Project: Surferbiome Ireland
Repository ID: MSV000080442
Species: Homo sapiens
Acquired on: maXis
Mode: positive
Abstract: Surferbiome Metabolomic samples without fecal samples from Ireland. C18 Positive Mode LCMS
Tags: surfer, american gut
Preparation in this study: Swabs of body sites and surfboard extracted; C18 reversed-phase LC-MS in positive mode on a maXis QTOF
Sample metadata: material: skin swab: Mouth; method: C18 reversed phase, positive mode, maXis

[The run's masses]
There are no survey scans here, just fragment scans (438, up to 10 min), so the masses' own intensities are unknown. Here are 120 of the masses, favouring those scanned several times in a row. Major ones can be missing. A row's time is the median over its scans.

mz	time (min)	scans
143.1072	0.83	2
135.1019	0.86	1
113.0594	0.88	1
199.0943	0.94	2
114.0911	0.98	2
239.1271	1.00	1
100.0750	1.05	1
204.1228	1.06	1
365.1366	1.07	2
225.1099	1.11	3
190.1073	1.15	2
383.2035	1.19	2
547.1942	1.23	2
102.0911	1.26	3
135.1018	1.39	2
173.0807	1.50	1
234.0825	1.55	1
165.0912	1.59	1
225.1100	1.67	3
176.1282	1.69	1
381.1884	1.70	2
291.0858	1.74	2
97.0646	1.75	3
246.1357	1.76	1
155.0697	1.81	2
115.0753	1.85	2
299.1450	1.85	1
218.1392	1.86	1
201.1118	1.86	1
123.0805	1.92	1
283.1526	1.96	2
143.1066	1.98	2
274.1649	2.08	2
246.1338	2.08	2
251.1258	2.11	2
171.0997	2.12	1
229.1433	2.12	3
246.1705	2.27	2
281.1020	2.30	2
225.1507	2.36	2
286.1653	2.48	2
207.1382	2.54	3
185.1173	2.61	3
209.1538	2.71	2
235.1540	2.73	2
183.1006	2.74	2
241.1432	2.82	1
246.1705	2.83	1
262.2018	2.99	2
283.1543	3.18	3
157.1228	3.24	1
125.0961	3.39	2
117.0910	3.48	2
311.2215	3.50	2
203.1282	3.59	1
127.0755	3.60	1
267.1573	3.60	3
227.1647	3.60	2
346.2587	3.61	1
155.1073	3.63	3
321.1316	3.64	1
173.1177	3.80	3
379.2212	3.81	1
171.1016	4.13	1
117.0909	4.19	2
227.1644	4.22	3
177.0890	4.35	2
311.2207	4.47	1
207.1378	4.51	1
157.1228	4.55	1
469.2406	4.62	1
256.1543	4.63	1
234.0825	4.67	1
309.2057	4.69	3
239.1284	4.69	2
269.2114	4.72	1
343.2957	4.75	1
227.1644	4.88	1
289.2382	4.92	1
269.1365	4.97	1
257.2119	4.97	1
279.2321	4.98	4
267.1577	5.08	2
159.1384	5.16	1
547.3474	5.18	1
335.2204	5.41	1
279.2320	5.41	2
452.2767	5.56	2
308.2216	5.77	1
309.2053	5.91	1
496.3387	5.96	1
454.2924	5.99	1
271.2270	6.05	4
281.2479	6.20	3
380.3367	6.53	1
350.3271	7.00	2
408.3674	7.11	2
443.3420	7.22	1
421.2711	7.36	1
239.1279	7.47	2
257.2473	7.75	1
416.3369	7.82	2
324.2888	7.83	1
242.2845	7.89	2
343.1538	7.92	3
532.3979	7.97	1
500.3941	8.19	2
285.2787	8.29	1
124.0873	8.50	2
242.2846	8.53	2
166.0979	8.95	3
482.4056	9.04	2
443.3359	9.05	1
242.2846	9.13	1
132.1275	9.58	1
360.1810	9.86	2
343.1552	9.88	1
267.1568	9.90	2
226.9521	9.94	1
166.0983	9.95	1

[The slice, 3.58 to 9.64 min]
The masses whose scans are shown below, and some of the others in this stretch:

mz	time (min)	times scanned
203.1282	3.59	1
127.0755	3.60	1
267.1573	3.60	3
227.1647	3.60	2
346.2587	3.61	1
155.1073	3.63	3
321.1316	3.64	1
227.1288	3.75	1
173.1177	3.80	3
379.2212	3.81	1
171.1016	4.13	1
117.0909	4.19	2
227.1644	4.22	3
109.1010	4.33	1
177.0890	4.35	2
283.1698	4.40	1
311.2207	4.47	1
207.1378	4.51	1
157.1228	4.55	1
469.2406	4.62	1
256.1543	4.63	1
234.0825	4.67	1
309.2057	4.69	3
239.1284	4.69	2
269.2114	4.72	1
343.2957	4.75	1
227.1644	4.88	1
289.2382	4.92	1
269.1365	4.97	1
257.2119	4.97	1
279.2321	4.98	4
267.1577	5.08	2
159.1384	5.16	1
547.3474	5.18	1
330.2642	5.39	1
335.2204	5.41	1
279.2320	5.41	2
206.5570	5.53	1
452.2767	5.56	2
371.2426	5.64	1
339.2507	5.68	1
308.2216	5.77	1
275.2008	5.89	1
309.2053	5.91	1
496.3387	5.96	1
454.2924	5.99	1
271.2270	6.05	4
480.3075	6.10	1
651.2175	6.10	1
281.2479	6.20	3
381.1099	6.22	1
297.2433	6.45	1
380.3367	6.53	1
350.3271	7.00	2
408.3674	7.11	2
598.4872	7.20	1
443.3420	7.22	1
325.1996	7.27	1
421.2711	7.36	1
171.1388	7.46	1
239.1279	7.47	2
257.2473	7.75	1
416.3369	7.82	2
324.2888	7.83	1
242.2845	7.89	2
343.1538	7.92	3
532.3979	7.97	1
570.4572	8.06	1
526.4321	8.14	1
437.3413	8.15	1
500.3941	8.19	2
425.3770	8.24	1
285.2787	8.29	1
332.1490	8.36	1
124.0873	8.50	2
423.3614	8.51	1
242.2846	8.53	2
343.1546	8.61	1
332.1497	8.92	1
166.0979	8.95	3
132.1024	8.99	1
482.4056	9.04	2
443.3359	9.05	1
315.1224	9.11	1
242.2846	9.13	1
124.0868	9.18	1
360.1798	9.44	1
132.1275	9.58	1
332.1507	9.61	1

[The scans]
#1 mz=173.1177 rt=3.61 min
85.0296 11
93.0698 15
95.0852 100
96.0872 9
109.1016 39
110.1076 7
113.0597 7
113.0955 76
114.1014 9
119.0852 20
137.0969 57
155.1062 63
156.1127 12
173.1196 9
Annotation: The ion is C9H17O3+. (p = 1.00).
Peak formulas, by exact mass:
155.1062 C9H15O2+
137.0969 C9H13O+
119.0852 C9H11+
113.0955 C7H13O+
113.0597 C6H9O2+
109.1016 C8H13+
95.0852 C7H11+
93.0698 C7H9+

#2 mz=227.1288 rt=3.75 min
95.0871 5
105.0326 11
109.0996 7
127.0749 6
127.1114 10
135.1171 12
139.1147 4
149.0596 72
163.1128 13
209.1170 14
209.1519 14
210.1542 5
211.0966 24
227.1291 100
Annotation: Likely formula C12H18O4 ([M+H]+, ion C12H19O4+). (p = 0.87).
Peak formulas, by exact mass:
227.1291 C12H19O4+ (precursor)
211.0966 C11H15O4+
209.1170 C12H17O3+
163.1128 C11H15O+
149.0596 C9H9O2+
135.1171 C10H15+
127.1114 C8H15O+
127.0749 C7H11O2+
105.0326 C7H5O+

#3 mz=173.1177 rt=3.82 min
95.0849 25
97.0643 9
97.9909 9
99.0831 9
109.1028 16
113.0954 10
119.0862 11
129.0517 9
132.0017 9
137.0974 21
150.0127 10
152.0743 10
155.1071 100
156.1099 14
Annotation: Likely formula C9H16O3 ([M+H]+, ion C9H17O3+). A better scan would help confirm this. (p = 0.83).
Peak formulas, by exact mass:
155.1071 C9H15O2+
119.0862 C9H11+
113.0954 C7H13O+
97.0643 C6H9O+
95.0849 C7H11+

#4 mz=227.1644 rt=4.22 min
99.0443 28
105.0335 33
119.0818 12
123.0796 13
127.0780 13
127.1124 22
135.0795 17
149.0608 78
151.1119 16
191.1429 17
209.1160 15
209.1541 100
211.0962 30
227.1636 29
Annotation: The ion is C13H23O3+. A better scan would help confirm this. (p = 0.93).
Peak formulas, by exact mass:
227.1636 C13H23O3+ (precursor)
209.1541 C13H21O2+
191.1429 C13H19O+
151.1119 C10H15O+
127.1124 C8H15O+
123.0796 C8H11O+
105.0335 C7H5O+
99.0443 C5H7O2+

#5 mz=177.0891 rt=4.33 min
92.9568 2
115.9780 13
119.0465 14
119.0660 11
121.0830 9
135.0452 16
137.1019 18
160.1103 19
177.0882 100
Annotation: The ion is C9H14NaO2+. This ion alone may not settle the call.

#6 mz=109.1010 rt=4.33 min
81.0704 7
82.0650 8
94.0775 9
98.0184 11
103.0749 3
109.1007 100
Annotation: Ion formula probably C8H13+. Possibly formed in the source.

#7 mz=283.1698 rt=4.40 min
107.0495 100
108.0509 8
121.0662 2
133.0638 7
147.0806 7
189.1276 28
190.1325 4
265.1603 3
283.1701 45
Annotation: The ion is C19H23O2+. (p = 1.00).
Peak formulas, by exact mass:
283.1701 C19H23O2+ (precursor)
189.1276 C13H17O+
147.0806 C10H11O+
133.0638 C9H9O+
107.0495 C7H7O+
Candidates for C19H24O3 [M+H-H2O]+, with the chance of each:
Centrolobol, Oc1ccc(CCCCC(O)CCc2ccc(O)cc2)cc1 10%
something else 90%

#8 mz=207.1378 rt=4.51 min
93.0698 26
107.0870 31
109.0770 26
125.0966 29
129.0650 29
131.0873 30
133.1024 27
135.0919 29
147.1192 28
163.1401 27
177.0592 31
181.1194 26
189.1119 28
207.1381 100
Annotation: Ion formula probably C13H19O2+. Some main peaks are unassigned, so the spectrum may be mixed.

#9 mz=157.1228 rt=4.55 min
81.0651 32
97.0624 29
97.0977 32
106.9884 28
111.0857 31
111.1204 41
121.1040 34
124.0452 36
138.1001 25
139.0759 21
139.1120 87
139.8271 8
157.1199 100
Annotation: Mass differences fit H2O to 139.1120. Low-mass fragments fit 139.1120 C9H15O+. No formula scored well. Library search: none.

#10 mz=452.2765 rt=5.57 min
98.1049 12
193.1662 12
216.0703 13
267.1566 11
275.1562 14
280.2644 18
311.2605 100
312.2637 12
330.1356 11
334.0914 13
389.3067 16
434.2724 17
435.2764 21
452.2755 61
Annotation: lysophosphatidylethanolamine; LPE 16:1; C21H42NO7P; [M+H]+. The chain is known only by its carbons and double bonds.
Peak formulas, by exact mass:
452.2755 C21H43NO7P+ (precursor)
280.2644 C18H34NO+

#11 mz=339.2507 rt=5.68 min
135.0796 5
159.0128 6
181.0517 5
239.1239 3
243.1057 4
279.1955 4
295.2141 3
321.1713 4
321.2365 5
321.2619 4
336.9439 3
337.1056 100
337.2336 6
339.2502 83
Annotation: Ion formula probably C18H36NaO4+. This ion alone may not settle the call.

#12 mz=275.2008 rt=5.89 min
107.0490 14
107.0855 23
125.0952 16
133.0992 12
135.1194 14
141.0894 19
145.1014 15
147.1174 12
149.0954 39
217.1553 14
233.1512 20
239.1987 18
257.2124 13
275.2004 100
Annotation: The ion is C18H27O2+.

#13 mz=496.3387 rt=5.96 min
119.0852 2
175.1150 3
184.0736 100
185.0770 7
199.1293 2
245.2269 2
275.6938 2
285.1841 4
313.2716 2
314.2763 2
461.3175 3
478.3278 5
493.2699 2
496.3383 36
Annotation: Ion formula probably C24H51NO7P+. (p = 0.63). Likely class: Glycerophospholipids.
Peak formulas, by exact mass:
496.3383 C24H51NO7P+ (precursor)
478.3278 C24H49NO6P+
184.0736 C5H15NO4P+

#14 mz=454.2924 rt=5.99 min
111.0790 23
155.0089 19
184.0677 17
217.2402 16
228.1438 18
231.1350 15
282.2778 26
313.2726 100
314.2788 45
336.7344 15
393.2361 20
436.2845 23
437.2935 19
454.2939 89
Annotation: Ion formula probably C21H45NO7P+. A better scan would help confirm this.

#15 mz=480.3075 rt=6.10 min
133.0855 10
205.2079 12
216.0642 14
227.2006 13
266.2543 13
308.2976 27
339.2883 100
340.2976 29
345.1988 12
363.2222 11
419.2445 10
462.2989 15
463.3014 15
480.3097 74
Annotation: lysophosphatidylethanolamine; LPE 18:1; C23H46NO7P; [M+H]+.
Peak formulas, by exact mass:
480.3097 C23H47NO7P+ (precursor)
462.2989 C23H45NO6P+
339.2883 C21H39O3+
227.2006 C14H27O2+
133.0855 C6H13O3+

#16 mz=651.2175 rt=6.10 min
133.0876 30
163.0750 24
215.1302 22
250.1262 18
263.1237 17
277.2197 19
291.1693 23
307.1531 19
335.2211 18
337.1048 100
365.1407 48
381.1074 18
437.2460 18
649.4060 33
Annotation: No formula scored well. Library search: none.

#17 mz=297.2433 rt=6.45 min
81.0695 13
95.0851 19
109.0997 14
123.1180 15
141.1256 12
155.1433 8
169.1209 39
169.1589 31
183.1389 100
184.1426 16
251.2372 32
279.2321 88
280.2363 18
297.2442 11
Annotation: Likely formula C18H32O3 ([M+H]+, ion C18H33O3+). (p = 0.87).
Peak formulas, by exact mass:
297.2442 C18H33O3+ (precursor)
279.2321 C18H31O2+
251.2372 C17H31O+
183.1389 C11H19O2+
169.1589 C11H21O+
155.1433 C10H19O+
95.0851 C7H11+
81.0695 C6H9+

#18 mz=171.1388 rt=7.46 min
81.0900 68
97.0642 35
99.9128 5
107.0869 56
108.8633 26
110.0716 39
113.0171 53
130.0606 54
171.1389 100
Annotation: Ion formula probably C10H19O2+. A better scan would help confirm this.

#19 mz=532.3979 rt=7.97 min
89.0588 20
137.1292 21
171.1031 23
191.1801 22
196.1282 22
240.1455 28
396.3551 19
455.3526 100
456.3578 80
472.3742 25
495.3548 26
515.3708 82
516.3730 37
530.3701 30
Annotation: Mass differences fit NH3 to 515.3708, C2H4O2 to 472.3742. Low-mass fragments fit 89.0588 C4H9O2+. No formula scored well. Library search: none.

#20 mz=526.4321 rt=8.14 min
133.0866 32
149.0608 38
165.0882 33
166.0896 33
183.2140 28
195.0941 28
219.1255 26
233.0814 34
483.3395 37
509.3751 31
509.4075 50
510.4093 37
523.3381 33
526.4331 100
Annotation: Ion formula probably C27H60NO8+. This spectrum alone may not be enough to confirm it. Some main peaks are unassigned, so the spectrum may be mixed.

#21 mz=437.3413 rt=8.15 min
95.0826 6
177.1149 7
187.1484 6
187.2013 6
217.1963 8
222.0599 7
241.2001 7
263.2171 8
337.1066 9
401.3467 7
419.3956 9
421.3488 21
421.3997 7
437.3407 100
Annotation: Ion formula probably C30H45O2+.

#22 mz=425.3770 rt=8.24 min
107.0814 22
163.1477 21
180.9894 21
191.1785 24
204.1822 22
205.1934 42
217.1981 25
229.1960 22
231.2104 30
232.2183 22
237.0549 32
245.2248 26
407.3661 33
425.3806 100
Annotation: Ion formula probably C30H49O+.

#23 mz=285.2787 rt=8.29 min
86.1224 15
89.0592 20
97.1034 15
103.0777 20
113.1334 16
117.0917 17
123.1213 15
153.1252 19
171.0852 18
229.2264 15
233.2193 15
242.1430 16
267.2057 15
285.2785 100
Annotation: Ion formula probably C18H37O2+. Some main peaks are unassigned, so the spectrum may be mixed.

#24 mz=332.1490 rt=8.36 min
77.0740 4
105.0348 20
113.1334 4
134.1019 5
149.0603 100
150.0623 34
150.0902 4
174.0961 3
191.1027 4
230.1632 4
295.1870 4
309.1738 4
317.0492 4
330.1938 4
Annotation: Ion formula probably C18H22NO5+. A better scan would help confirm this. (p = 0.84).
Peak formulas, by exact mass:
149.0603 C9H9O2+
113.1334 C8H17+

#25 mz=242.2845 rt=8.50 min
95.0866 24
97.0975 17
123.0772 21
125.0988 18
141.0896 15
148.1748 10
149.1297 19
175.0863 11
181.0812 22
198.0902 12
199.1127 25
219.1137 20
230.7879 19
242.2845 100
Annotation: Ion formula probably C16H36N+.

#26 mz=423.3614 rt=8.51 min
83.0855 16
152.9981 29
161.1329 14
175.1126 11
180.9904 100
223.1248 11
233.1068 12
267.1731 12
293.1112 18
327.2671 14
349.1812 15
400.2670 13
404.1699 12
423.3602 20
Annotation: Ion formula probably C30H47O+. A better scan would help confirm this. Some main peaks are unassigned, so the spectrum may be mixed.

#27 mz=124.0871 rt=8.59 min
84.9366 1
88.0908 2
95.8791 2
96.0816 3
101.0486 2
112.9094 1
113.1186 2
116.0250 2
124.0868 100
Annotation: Ion formula probably C6H10N3+.

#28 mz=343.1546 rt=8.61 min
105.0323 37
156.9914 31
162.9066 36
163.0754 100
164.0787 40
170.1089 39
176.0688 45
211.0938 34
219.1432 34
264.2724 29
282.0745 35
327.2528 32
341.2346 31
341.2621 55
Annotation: Likely formula C20H22O5 ([M+H]+, ion C20H23O5+). Some main peaks are unassigned, so the spectrum may be mixed.

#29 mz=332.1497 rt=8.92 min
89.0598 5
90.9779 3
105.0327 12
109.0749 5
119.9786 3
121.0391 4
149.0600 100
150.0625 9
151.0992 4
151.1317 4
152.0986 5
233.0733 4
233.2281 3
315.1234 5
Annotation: Ion formula probably C18H22NO5+. This ion alone may not settle the call. (p = 0.56).
Peak formulas, by exact mass:
315.1234 C18H19O5+
149.0600 C9H9O2+
105.0327 C7H5O+

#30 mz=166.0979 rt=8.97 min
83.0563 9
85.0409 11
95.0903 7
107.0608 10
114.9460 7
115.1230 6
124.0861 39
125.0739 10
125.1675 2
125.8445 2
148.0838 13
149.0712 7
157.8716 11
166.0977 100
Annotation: Likely formula C8H11N3O ([M+H]+, ion C8H12N3O+).

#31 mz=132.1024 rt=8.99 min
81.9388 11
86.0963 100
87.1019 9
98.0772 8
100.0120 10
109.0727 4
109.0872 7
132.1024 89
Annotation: [M+H]+ of C6H13NO2; a weak lead is Leucine, CC(C)CC(N)C(=O)O or something close to it. (p = 0.67). Likely class: Carboxylic acids and derivatives. A better scan would help confirm this.
Peak formulas, by exact mass:
132.1024 C6H14NO2+ (precursor)
86.0963 C5H12N+

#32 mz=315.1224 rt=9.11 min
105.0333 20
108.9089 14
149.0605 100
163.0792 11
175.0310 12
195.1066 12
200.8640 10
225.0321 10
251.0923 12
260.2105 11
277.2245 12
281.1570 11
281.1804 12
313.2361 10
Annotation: [M+H]+ of C18H18O5; best candidate, uncertain: Diethylene glycol dibenzoate, O=C(OCCOCCOC(=O)c1ccccc1)c1ccccc1. (p = 0.62).
Peak formulas, by exact mass:
251.0923 C13H15O5+
149.0605 C9H9O2+
105.0333 C7H5O+
Candidates for C18H18O5 [M+H]+, with the chance of each:
Diethylene glycol dibenzoate, O=C(OCCOCCOC(=O)c1ccccc1)c1ccccc1 62%
something else 38%

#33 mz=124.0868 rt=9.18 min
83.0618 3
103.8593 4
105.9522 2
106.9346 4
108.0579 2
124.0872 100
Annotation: Ion formula probably C6H10N3+.

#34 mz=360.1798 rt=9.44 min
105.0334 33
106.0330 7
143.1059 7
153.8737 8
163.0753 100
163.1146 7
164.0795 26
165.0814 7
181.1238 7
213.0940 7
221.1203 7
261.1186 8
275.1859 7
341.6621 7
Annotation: Ion formula probably C20H26NO5+. (p = 0.79). Likely class: Benzene and substituted derivatives.
Peak formulas, by exact mass:
163.0753 C10H11O2+
143.1059 C8H15O2+
105.0334 C7H5O+

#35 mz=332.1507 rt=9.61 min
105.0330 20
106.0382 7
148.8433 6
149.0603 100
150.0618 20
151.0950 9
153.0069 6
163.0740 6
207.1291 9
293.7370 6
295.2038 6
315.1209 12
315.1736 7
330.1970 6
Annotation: The ion is C18H22NO5+. (p = 0.93).
Peak formulas, by exact mass:
315.1209 C18H19O5+
149.0603 C9H9O2+
105.0330 C7H5O+

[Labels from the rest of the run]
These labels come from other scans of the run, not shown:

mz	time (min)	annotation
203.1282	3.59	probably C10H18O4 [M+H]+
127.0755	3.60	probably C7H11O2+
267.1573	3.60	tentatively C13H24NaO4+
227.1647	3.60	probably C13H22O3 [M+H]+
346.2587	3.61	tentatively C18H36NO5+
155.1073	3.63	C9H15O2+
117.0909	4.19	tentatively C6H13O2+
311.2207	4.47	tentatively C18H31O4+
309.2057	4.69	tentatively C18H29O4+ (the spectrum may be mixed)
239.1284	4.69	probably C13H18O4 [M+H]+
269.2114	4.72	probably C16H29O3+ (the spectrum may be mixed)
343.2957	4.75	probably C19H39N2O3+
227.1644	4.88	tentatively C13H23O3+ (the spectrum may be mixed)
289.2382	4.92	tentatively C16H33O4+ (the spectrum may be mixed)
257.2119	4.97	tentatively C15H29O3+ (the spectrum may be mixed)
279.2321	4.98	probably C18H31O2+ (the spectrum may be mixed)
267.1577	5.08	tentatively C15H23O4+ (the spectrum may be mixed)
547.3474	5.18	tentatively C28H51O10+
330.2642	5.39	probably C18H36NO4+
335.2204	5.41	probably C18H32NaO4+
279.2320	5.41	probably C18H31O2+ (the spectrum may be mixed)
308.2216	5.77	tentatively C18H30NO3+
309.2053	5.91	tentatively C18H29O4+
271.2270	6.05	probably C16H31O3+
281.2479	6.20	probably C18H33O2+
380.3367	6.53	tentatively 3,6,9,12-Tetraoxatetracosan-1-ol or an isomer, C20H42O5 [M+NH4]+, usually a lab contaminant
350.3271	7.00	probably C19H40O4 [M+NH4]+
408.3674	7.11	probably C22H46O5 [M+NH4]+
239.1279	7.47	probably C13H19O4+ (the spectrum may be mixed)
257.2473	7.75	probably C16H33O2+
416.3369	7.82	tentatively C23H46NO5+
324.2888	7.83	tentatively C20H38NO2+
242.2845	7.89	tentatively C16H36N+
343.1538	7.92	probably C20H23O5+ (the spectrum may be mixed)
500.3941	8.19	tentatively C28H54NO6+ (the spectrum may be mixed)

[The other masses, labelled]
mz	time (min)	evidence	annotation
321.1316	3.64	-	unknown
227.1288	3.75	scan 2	probably C12H18O4 [M+H]+
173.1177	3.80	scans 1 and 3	probably C9H16O3 [M+H]+
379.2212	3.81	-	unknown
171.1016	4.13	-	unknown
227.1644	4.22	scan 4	probably C13H23O3+
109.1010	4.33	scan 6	tentatively C8H13+
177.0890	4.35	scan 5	probably C9H14NaO2+
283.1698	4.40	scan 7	C19H23O2+
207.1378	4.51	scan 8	tentatively C13H19O2+ (the spectrum may be mixed)
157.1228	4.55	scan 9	unknown
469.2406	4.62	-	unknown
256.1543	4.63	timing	probably [M+NH4]+ of the molecule that gives 239.1284 (C13H18O4)
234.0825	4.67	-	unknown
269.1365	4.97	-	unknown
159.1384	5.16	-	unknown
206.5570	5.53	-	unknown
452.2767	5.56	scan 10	LPE 16:1, C21H42NO7P [M+H]+
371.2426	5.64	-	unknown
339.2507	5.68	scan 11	tentatively C18H36NaO4+
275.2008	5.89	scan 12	probably C18H27O2+
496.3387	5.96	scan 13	tentatively C24H51NO7P+
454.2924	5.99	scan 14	tentatively C21H45NO7P+
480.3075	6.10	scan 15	LPE 18:1, C23H46NO7P [M+H]+
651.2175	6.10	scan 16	unknown
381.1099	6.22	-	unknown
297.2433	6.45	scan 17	probably C18H32O3 [M+H]+
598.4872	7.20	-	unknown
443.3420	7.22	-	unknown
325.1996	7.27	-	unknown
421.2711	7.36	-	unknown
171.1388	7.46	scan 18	tentatively C10H19O2+
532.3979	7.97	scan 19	unknown
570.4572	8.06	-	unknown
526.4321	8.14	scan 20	tentatively C27H60NO8+ (the spectrum may be mixed)
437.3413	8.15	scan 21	tentatively C30H45O2+
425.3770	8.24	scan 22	tentatively C30H49O+
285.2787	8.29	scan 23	tentatively C18H37O2+ (the spectrum may be mixed)
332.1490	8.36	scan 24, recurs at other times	tentatively C18H22NO5+ (perhaps background, or a peak's tail)
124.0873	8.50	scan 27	tentatively C6H10N3+
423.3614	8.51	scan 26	tentatively C30H47O+ (the spectrum may be mixed)
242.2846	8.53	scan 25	tentatively C16H36N+
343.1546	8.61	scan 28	probably C20H22O5 [M+H]+ (the spectrum may be mixed)
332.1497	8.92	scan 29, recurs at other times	tentatively C18H22NO5+ (perhaps background, or a peak's tail)
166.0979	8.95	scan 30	probably C8H11N3O [M+H]+
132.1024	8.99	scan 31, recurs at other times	tentatively Leucine or an isomer, C6H13NO2 [M+H]+ (perhaps background, or a peak's tail)
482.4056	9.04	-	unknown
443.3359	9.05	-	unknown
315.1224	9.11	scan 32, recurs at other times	tentatively Diethylene glycol dibenzoate, C18H18O5 [M+H]+, usually a lab contaminant (perhaps background, or a peak's tail)
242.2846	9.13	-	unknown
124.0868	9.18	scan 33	tentatively C6H10N3+
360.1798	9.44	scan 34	tentatively C20H26NO5+
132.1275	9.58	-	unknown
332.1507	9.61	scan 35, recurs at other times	C18H22NO5+ (perhaps background, or a peak's tail)

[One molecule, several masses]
- At 4.69 min, 2 masses probably come from one molecule, C13H18O4: 239.1284 [M+H]+ and 256.1543 [M+NH4]+.